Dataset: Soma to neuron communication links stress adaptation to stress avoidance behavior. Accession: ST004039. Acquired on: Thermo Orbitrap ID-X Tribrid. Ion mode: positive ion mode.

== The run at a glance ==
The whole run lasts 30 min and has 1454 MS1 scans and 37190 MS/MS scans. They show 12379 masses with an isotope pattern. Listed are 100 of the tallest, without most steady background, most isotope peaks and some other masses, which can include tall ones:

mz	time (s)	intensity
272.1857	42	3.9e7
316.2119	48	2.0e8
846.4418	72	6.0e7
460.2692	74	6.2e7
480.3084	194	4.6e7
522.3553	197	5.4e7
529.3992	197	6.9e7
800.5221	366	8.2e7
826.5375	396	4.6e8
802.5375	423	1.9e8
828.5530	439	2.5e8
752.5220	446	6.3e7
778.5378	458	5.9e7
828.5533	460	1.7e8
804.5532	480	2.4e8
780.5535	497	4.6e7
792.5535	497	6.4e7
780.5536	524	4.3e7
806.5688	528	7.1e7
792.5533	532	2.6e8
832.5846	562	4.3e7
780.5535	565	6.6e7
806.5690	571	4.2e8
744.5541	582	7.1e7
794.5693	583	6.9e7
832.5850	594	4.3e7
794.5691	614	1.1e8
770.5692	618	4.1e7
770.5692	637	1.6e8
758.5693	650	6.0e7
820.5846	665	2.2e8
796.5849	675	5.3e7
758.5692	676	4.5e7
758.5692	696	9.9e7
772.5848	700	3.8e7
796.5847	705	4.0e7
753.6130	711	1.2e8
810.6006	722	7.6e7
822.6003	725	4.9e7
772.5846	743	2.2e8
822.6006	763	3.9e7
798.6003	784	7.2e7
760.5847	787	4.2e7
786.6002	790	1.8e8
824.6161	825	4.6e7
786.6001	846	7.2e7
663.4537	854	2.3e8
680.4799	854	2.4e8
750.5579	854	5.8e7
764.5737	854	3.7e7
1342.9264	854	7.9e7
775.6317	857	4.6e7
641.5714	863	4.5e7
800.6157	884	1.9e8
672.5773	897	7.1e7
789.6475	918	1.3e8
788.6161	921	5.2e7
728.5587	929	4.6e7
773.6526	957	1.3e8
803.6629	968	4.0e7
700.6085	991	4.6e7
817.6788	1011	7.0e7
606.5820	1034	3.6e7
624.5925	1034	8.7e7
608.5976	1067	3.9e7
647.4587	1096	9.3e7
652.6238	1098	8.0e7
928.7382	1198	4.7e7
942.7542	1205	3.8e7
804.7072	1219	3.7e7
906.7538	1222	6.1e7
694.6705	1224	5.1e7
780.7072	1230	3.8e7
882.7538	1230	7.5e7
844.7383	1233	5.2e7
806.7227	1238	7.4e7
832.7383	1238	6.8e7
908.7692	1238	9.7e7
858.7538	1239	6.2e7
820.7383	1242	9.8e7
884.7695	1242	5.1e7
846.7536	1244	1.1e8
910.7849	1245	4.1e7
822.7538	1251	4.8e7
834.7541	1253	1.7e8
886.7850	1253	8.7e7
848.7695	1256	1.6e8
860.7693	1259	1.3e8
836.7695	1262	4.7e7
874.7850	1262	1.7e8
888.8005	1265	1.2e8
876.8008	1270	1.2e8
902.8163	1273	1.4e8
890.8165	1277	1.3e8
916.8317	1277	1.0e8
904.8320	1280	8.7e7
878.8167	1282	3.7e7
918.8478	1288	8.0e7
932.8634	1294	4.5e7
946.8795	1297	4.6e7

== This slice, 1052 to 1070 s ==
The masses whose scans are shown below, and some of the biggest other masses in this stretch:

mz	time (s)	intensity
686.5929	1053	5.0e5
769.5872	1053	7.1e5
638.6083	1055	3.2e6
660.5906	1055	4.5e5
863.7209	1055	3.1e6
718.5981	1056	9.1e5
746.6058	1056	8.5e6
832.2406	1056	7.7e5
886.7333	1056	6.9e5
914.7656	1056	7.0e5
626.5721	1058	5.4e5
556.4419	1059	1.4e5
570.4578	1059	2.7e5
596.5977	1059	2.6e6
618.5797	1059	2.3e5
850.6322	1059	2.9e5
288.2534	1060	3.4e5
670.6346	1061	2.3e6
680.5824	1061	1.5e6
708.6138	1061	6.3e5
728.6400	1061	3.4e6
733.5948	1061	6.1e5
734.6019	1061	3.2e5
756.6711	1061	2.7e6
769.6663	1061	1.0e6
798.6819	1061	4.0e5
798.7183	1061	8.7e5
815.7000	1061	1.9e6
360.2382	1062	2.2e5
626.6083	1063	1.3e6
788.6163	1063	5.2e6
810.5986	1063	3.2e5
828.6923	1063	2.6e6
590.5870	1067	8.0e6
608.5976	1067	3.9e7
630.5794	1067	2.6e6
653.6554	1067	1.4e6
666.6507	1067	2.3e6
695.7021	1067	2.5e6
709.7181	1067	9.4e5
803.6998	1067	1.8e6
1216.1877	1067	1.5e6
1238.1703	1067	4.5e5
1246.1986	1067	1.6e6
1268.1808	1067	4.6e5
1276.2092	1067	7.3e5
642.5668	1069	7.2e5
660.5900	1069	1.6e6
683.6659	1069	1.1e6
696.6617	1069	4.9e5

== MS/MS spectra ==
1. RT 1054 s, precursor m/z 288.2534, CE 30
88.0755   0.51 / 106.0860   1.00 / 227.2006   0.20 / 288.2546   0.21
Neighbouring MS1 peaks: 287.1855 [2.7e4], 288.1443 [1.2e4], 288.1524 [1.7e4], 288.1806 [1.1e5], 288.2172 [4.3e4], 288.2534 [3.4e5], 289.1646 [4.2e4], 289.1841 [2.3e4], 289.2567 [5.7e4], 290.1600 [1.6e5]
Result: Lauryl diethanolamide, CCCCCCCCCCCC(=O)N(CCO)CCO or a close isomer (C16H33NO3, [M+H]+).
Chance of each structure for C16H33NO3 [M+H]+: Lauryl diethanolamide, CCCCCCCCCCCC(=O)N(CCO)CCO, p=0.16; not listed, p=0.84
Annotated peaks: 288.2546 C16H34NO3+ (precursor); 227.2006 C14H27O2+ (loss of C2H7NO); 106.0860 C4H12NO2+; 88.0755 C4H10NO+

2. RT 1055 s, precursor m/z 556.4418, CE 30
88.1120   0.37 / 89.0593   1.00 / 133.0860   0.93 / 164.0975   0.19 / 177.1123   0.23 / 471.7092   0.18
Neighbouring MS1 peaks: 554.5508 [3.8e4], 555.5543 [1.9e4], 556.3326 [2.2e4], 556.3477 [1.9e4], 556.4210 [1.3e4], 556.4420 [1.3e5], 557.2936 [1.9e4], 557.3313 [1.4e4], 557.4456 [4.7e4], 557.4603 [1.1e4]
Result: The ion is C28H62NO9+. Class: Organooxygen compounds.
Annotated peaks: 177.1123 C8H17O4+; 133.0860 C6H13O3+; 89.0593 C4H9O2+

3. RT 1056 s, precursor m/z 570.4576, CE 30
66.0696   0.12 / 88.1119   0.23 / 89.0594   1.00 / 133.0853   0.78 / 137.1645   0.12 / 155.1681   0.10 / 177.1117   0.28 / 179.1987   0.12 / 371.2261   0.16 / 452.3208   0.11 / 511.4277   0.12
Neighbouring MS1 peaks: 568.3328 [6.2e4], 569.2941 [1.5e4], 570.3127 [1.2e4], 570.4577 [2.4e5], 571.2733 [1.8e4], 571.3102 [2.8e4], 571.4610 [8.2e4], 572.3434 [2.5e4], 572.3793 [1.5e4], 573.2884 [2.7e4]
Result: The ion is C29H64NO9+. Class: Organooxygen compounds.
Annotated peaks: 371.2261 C16H35O9+; 177.1117 C8H17O4+; 133.0853 C6H13O3+; 89.0594 C4H9O2+

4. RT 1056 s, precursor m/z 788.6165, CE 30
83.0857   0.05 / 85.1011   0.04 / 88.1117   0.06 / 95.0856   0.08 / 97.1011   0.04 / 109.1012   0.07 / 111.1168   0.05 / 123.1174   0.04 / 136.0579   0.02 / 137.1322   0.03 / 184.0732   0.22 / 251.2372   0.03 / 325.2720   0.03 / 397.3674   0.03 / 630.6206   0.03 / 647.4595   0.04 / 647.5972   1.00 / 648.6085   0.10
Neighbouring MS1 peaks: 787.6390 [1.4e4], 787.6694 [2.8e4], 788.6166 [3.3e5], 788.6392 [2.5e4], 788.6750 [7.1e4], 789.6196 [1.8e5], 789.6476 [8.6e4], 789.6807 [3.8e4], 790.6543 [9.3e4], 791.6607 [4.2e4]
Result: The ion is C44H87NO8P+. Class: Glycerophospholipids.
Annotated peaks: 647.5972 C42H79O4+; 184.0732 C5H15NO4P+; 123.1174 C9H15+; 111.1168 C8H15+; 109.1012 C8H13+; 95.0856 C7H11+; 88.1117 C5H14N+; 83.0857 C6H11+

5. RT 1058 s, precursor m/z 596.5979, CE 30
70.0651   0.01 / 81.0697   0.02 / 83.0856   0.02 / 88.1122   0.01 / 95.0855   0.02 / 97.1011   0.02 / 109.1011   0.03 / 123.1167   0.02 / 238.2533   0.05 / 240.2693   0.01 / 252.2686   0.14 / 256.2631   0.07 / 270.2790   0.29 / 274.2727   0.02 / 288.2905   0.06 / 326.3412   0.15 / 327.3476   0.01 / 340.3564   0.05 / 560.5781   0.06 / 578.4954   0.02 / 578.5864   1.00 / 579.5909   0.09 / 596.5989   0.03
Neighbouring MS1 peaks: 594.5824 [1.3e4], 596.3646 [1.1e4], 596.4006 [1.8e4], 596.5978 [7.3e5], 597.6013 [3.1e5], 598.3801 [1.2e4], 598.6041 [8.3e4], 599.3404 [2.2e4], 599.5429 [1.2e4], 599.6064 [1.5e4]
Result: Likely formula C38H77NO3 ([M+H]+, ion C38H78NO3+).
Annotated peaks: 596.5989 C38H78NO3+ (precursor); 578.5864 C38H76NO2+ (loss of H2O); 340.3564 C22H46NO+; 326.3412 C21H44NO+; 270.2790 C17H36NO+; 256.2631 C16H34NO+; 252.2686 C17H34N+; 238.2533 C16H32N+

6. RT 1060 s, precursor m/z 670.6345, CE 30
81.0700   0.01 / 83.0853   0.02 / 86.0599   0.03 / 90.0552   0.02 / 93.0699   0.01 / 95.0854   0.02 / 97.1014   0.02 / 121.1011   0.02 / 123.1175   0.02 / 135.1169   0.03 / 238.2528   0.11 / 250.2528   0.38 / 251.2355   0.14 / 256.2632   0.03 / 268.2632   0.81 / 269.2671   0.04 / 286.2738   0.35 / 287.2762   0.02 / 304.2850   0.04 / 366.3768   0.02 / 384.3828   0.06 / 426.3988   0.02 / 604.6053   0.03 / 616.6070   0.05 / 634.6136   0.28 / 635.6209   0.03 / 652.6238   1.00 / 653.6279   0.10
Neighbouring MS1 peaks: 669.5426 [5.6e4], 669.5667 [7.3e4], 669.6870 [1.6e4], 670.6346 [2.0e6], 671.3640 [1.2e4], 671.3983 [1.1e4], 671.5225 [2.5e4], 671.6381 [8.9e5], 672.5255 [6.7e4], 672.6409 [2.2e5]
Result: Likely formula C41H83NO5 ([M+H]+, ion C41H84NO5+).
Annotated peaks: 652.6238 C41H82NO4+ (loss of H2O); 634.6136 C41H80NO3+ (loss of 2 H2O); 384.3828 C24H50NO2+; 304.2850 C17H38NO3+; 286.2738 C17H36NO2+; 268.2632 C17H34NO+; 250.2528 C17H32N+; 238.2528 C16H32N+

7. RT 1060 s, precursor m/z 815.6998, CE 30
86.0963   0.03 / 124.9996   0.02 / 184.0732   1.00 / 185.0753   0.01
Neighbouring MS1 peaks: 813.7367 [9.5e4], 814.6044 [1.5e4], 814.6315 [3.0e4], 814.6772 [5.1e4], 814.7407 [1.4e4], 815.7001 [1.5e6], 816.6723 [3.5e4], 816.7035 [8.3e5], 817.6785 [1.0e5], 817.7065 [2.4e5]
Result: Likely formula C47H95N2O6P ([M+H]+, ion C47H96N2O6P+). Class: Sphingolipids.
Annotated peaks: 184.0732 C5H15NO4P+

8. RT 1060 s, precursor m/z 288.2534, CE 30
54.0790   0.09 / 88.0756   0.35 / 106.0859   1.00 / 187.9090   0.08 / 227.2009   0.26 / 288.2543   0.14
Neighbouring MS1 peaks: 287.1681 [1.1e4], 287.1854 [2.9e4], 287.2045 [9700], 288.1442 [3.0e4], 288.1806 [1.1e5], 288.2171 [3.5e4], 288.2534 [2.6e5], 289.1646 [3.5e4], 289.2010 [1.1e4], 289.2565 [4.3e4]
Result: Lauryl diethanolamide, CCCCCCCCCCCC(=O)N(CCO)CCO or a close isomer (C16H33NO3, [M+H]+).
Chance of each structure for C16H33NO3 [M+H]+: Lauryl diethanolamide, CCCCCCCCCCCC(=O)N(CCO)CCO, p=0.16; not listed, p=0.84
Annotated peaks: 288.2543 C16H34NO3+ (precursor); 227.2009 C14H27O2+ (loss of C2H7NO); 106.0859 C4H12NO2+; 88.0756 C4H10NO+

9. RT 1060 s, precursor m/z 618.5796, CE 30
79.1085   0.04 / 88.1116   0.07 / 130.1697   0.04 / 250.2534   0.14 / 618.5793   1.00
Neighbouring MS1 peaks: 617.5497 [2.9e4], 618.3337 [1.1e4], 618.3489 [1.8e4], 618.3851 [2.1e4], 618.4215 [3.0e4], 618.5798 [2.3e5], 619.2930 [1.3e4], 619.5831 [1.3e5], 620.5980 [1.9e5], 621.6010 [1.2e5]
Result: Elutes with scan 5, and the two masses fit one molecule, C38H77NO3, as [M+H]+ there and [M+Na]+ here. Lipid Cer 38:0;O2 (C38H77NO3, [M+Na]+); chains and positions are not fixed. Another ion of the same compound would help confirm this.
Annotated peaks: 618.5793 C38H77NNaO3+ (precursor); 250.2534 C17H32N+; 88.1116 C5H14N+

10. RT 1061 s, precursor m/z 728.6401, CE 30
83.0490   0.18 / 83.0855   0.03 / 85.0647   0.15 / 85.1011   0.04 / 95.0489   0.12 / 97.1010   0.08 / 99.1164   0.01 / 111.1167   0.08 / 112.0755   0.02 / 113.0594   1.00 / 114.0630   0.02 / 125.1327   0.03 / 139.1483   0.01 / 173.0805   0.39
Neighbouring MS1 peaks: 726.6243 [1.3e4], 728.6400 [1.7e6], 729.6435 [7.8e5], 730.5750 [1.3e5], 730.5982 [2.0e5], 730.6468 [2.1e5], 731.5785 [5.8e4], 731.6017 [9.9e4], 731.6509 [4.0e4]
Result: Best ion formula, uncertain: C43H86NO7+.
Annotated peaks: 173.0805 C8H13O4+; 113.0594 C6H9O2+; 111.1167 C8H15+; 97.1010 C7H13+; 95.0489 C6H7O+; 85.0647 C5H9O+; 83.0490 C5H7O+

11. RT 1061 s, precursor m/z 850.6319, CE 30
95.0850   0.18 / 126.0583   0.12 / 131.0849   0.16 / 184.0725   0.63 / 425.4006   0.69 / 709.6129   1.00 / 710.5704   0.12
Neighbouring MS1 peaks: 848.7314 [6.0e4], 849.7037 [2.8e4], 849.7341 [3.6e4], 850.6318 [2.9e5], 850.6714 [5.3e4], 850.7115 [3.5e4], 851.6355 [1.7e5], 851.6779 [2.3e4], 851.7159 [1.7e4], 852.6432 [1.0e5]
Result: The ion is C49H89NO8P+.
Annotated peaks: 710.5704 C45H76NO5+; 709.6129 C47H81O4+; 425.4006 C30H51N+•; 184.0725 C5H15NO4P+; 131.0849 C10H11+; 95.0850 C7H11+

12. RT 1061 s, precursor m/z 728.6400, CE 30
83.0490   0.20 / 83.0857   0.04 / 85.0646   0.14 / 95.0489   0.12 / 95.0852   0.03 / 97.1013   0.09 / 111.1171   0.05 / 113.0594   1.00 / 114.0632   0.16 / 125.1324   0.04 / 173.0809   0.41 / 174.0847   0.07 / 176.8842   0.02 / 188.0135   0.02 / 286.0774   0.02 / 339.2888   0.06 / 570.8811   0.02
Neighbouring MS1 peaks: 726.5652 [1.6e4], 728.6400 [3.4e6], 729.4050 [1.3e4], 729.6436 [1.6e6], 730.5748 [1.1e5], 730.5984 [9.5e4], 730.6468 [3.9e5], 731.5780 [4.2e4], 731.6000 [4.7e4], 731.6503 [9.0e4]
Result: Best ion formula, uncertain: C43H86NO7+.
Annotated peaks: 339.2888 C21H39O3+; 173.0809 C8H13O4+; 125.1324 C9H17+; 113.0594 C6H9O2+; 111.1171 C8H15+; 97.1013 C7H13+; 95.0489 C6H7O+; 85.0646 C5H9O+; 83.0857 C6H11+; 83.0490 C5H7O+

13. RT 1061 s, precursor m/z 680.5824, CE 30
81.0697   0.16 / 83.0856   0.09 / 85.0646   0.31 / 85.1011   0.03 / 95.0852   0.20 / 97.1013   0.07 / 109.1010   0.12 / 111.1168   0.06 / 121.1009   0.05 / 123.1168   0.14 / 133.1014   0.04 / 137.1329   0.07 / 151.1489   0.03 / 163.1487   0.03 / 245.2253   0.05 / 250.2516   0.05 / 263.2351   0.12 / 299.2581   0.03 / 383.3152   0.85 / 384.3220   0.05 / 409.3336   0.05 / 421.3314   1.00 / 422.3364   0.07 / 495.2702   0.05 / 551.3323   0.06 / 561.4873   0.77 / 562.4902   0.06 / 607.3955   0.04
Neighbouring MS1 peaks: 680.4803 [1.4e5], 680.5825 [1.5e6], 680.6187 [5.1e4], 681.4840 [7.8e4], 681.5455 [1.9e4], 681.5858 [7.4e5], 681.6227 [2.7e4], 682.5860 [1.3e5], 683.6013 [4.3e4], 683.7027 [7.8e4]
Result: Likely formula C41H74O6 ([M+NH4]+, ion C41H78NO6+).
Annotated peaks: 561.4873 C36H65O4+; 421.3314 C26H45O4+; 383.3152 C23H43O4+; 250.2516 C17H32N+; 245.2253 C18H29+; 137.1329 C10H17+; 123.1168 C9H15+; 121.1009 C9H13+; 111.1168 C8H15+; 109.1010 C8H13+; 97.1013 C7H13+; 95.0852 C7H11+; 85.0646 C5H9O+; 83.0856 C6H11+; 81.0697 C6H9+

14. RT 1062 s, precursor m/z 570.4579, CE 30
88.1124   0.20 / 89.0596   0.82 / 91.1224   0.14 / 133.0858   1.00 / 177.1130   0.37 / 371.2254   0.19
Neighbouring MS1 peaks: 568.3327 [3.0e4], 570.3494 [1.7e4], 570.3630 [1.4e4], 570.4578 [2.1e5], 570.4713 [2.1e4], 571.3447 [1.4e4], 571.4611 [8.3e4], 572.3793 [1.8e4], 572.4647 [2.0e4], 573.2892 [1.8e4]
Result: Likely formula C29H60O9 ([M+NH4]+, ion C29H64NO9+). Class: Organooxygen compounds.
Chance of each structure for C29H60O9 [M+NH4]+: CCCCCCCCCCCC(C)OCCOCCOCCOCCOCCOCCOCCOCCO, p=0.26; CCCCCCCCCCCCCOCCOCCOCCOCCOCCOCCOCCOCCO, p=0.14; CCCCCCCCCCC(CC)OCCOCCOCCOCCOCCOCCOCCOCCO (in silico), p=0.04; CCCCCCC(CCCCCC)OCCOCCOCCOCCOCCOCCOCCOCCO (in silico), p=0.03; not listed, p=0.53
Annotated peaks: 133.0858 C6H13O3+; 89.0596 C4H9O2+

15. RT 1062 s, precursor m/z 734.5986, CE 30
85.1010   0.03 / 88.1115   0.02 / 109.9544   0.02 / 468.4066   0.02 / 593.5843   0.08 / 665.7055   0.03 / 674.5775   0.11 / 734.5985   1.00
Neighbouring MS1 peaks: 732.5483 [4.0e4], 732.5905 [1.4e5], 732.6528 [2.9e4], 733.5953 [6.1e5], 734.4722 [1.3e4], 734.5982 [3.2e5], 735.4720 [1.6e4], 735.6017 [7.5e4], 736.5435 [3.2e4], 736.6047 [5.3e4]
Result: Neutral losses: C2H4O2 to 674.5775. Low-mass fragments fit 88.1115 C5H14N+, 85.1010 C6H13+.

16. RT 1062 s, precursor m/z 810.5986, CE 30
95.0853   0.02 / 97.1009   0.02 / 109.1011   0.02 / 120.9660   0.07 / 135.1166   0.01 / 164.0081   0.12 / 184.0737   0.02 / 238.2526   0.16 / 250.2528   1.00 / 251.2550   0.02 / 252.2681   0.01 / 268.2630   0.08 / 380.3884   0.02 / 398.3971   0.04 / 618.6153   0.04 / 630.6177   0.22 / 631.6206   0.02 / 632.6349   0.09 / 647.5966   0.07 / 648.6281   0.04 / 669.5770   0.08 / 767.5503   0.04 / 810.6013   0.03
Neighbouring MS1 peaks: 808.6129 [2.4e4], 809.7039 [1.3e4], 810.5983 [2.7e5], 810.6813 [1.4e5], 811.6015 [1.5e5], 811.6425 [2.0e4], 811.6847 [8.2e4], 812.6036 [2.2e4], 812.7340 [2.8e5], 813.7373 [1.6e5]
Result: Lipid PE 39:1 (C44H86NO8P, [M+Na]+); chains and positions are not fixed. Another ion of the same compound would help confirm this.
Annotated peaks: 810.6013 C44H86NNaO8P+ (precursor); 669.5770 C42H78NaO4+; 648.6281 C42H82NO3+; 647.5966 C42H79O4+; 630.6177 C42H80NO2+; 618.6153 C39H81NNaO2+; 268.2630 C17H34NO+; 250.2528 C17H32N+; 238.2526 C16H32N+; 164.0081 C2H8NNaO4P+

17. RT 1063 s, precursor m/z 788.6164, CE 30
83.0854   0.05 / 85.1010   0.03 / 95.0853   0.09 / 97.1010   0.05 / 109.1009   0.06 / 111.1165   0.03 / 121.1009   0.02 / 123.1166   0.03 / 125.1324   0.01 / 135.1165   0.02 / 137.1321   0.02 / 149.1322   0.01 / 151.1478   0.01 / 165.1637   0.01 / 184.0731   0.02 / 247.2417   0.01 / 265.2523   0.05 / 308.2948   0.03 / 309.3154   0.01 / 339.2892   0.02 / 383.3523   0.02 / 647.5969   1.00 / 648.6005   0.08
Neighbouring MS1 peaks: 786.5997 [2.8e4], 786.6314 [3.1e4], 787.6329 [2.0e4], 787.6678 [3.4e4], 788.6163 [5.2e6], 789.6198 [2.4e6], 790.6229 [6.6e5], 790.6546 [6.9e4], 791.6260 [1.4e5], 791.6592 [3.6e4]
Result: Lipid: PE 39:1 (C44H86NO8P, [M+H]+). Only the total of carbons and double bonds is known.
Annotated peaks: 647.5969 C42H79O4+; 265.2523 C18H33O+; 109.1009 C8H13+; 97.1010 C7H13+; 95.0853 C7H11+; 83.0854 C6H11+

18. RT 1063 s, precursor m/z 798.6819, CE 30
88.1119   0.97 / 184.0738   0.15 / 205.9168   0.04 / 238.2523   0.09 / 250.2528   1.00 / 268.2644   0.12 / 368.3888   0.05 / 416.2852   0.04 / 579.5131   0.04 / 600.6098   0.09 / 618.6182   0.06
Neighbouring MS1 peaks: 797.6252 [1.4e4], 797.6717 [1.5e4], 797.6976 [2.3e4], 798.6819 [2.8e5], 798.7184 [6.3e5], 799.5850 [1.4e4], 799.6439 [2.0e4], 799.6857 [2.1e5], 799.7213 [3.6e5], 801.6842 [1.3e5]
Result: Likely formula C47H91NO8 ([M+H]+, ion C47H92NO8+).
Annotated peaks: 618.6182 C41H80NO2+; 368.3888 C24H50NO+; 250.2528 C17H32N+; 238.2523 C16H32N+; 88.1119 C5H14N+

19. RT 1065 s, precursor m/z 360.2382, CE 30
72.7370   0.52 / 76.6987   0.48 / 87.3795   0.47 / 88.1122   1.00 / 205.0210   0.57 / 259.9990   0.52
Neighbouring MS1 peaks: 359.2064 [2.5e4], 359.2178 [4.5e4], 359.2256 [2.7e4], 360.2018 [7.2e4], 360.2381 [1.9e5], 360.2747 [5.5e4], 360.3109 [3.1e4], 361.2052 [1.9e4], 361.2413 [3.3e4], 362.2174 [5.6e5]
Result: Best ion formula, uncertain: C18H34NO6+. This scan alone may not settle the call. Much of the strong signal is not assigned to this ion.

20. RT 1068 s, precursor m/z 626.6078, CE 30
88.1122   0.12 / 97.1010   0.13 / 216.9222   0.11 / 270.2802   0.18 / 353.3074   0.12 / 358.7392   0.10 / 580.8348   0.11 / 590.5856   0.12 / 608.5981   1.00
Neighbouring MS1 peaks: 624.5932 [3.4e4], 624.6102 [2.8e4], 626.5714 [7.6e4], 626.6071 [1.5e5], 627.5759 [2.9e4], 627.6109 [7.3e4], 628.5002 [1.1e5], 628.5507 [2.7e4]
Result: Tentatively the lipid Cer 39:0;O3 (C39H79NO4, [M+H]+).
Annotated peaks: 608.5981 C39H78NO3+ (loss of H2O); 590.5856 C39H76NO2+ (loss of 2 H2O); 97.1010 C7H13+; 88.1122 C5H14N+

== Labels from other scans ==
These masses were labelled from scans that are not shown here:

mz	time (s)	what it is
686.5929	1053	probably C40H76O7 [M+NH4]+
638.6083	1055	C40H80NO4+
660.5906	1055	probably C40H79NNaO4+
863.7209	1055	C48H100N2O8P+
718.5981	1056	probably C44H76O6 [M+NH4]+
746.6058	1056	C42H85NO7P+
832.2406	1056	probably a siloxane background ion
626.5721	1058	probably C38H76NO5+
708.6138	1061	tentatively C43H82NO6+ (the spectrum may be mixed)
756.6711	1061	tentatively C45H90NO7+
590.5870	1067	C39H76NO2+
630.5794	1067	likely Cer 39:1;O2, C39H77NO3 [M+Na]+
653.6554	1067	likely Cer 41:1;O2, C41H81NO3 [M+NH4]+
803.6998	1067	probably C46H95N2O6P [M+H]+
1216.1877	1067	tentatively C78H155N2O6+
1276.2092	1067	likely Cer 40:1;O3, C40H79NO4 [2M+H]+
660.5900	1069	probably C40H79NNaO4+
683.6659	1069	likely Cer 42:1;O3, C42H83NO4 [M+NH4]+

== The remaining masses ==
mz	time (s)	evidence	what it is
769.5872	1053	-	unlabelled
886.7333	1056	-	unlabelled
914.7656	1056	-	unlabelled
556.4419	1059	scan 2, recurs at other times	C28H62NO9+ (perhaps background, or a peak's tail)
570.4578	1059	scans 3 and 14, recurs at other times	probably C29H60O9 [M+NH4]+ (perhaps background, or a peak's tail)
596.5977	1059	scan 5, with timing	probably [M+H]+ of the molecule that gives 618.5797 (likely Cer 38:0;O2)
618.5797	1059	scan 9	likely Cer 38:0;O2, C38H77NO3 [M+Na]+
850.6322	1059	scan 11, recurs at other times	C49H89NO8P+ (perhaps background, or a peak's tail)
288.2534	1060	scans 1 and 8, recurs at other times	Lauryl diethanolamide or an isomer, C16H33NO3 [M+H]+, usually a lab contaminant (perhaps background, or a peak's tail)
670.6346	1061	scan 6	probably C41H83NO5 [M+H]+
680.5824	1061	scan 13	probably C41H74O6 [M+NH4]+
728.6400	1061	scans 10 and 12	tentatively C43H86NO7+
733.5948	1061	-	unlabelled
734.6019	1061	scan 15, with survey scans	probably an isotope peak of 733.5948
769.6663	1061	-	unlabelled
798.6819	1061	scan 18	probably C47H91NO8 [M+H]+
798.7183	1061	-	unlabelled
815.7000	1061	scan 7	probably C47H95N2O6P [M+H]+
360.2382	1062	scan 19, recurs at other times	tentatively C18H34NO6+ (the spectrum may be mixed) (perhaps background, or a peak's tail)
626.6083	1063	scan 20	tentatively Cer 39:0;O3, C39H79NO4 [M+H]+
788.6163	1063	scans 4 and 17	PE 39:1, C44H86NO8P [M+H]+
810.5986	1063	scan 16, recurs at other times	likely PE 39:1, C44H86NO8P [M+Na]+ (perhaps background, or a peak's tail)
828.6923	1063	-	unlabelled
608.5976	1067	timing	probably [M+H]+ of the molecule that gives 630.5794 (likely Cer 39:1;O2)
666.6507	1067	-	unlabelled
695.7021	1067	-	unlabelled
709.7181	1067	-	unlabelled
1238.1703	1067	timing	probably [2M+Na]+ of the molecule that gives 630.5794 (likely Cer 39:1;O2)
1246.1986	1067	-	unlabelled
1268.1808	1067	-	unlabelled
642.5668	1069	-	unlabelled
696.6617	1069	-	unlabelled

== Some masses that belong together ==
- At 1059 s, 2 masses probably come from one molecule, likely Cer 38:0;O2 (C38H77NO3): 618.5797 [M+Na]+ and 596.5977 [M+H]+.
- At 1067 s, 3 masses probably come from one molecule, likely Cer 39:1;O2 (C39H77NO3): 630.5794 [M+Na]+, 608.5976 [M+H]+ and 1238.1703 [2M+Na]+.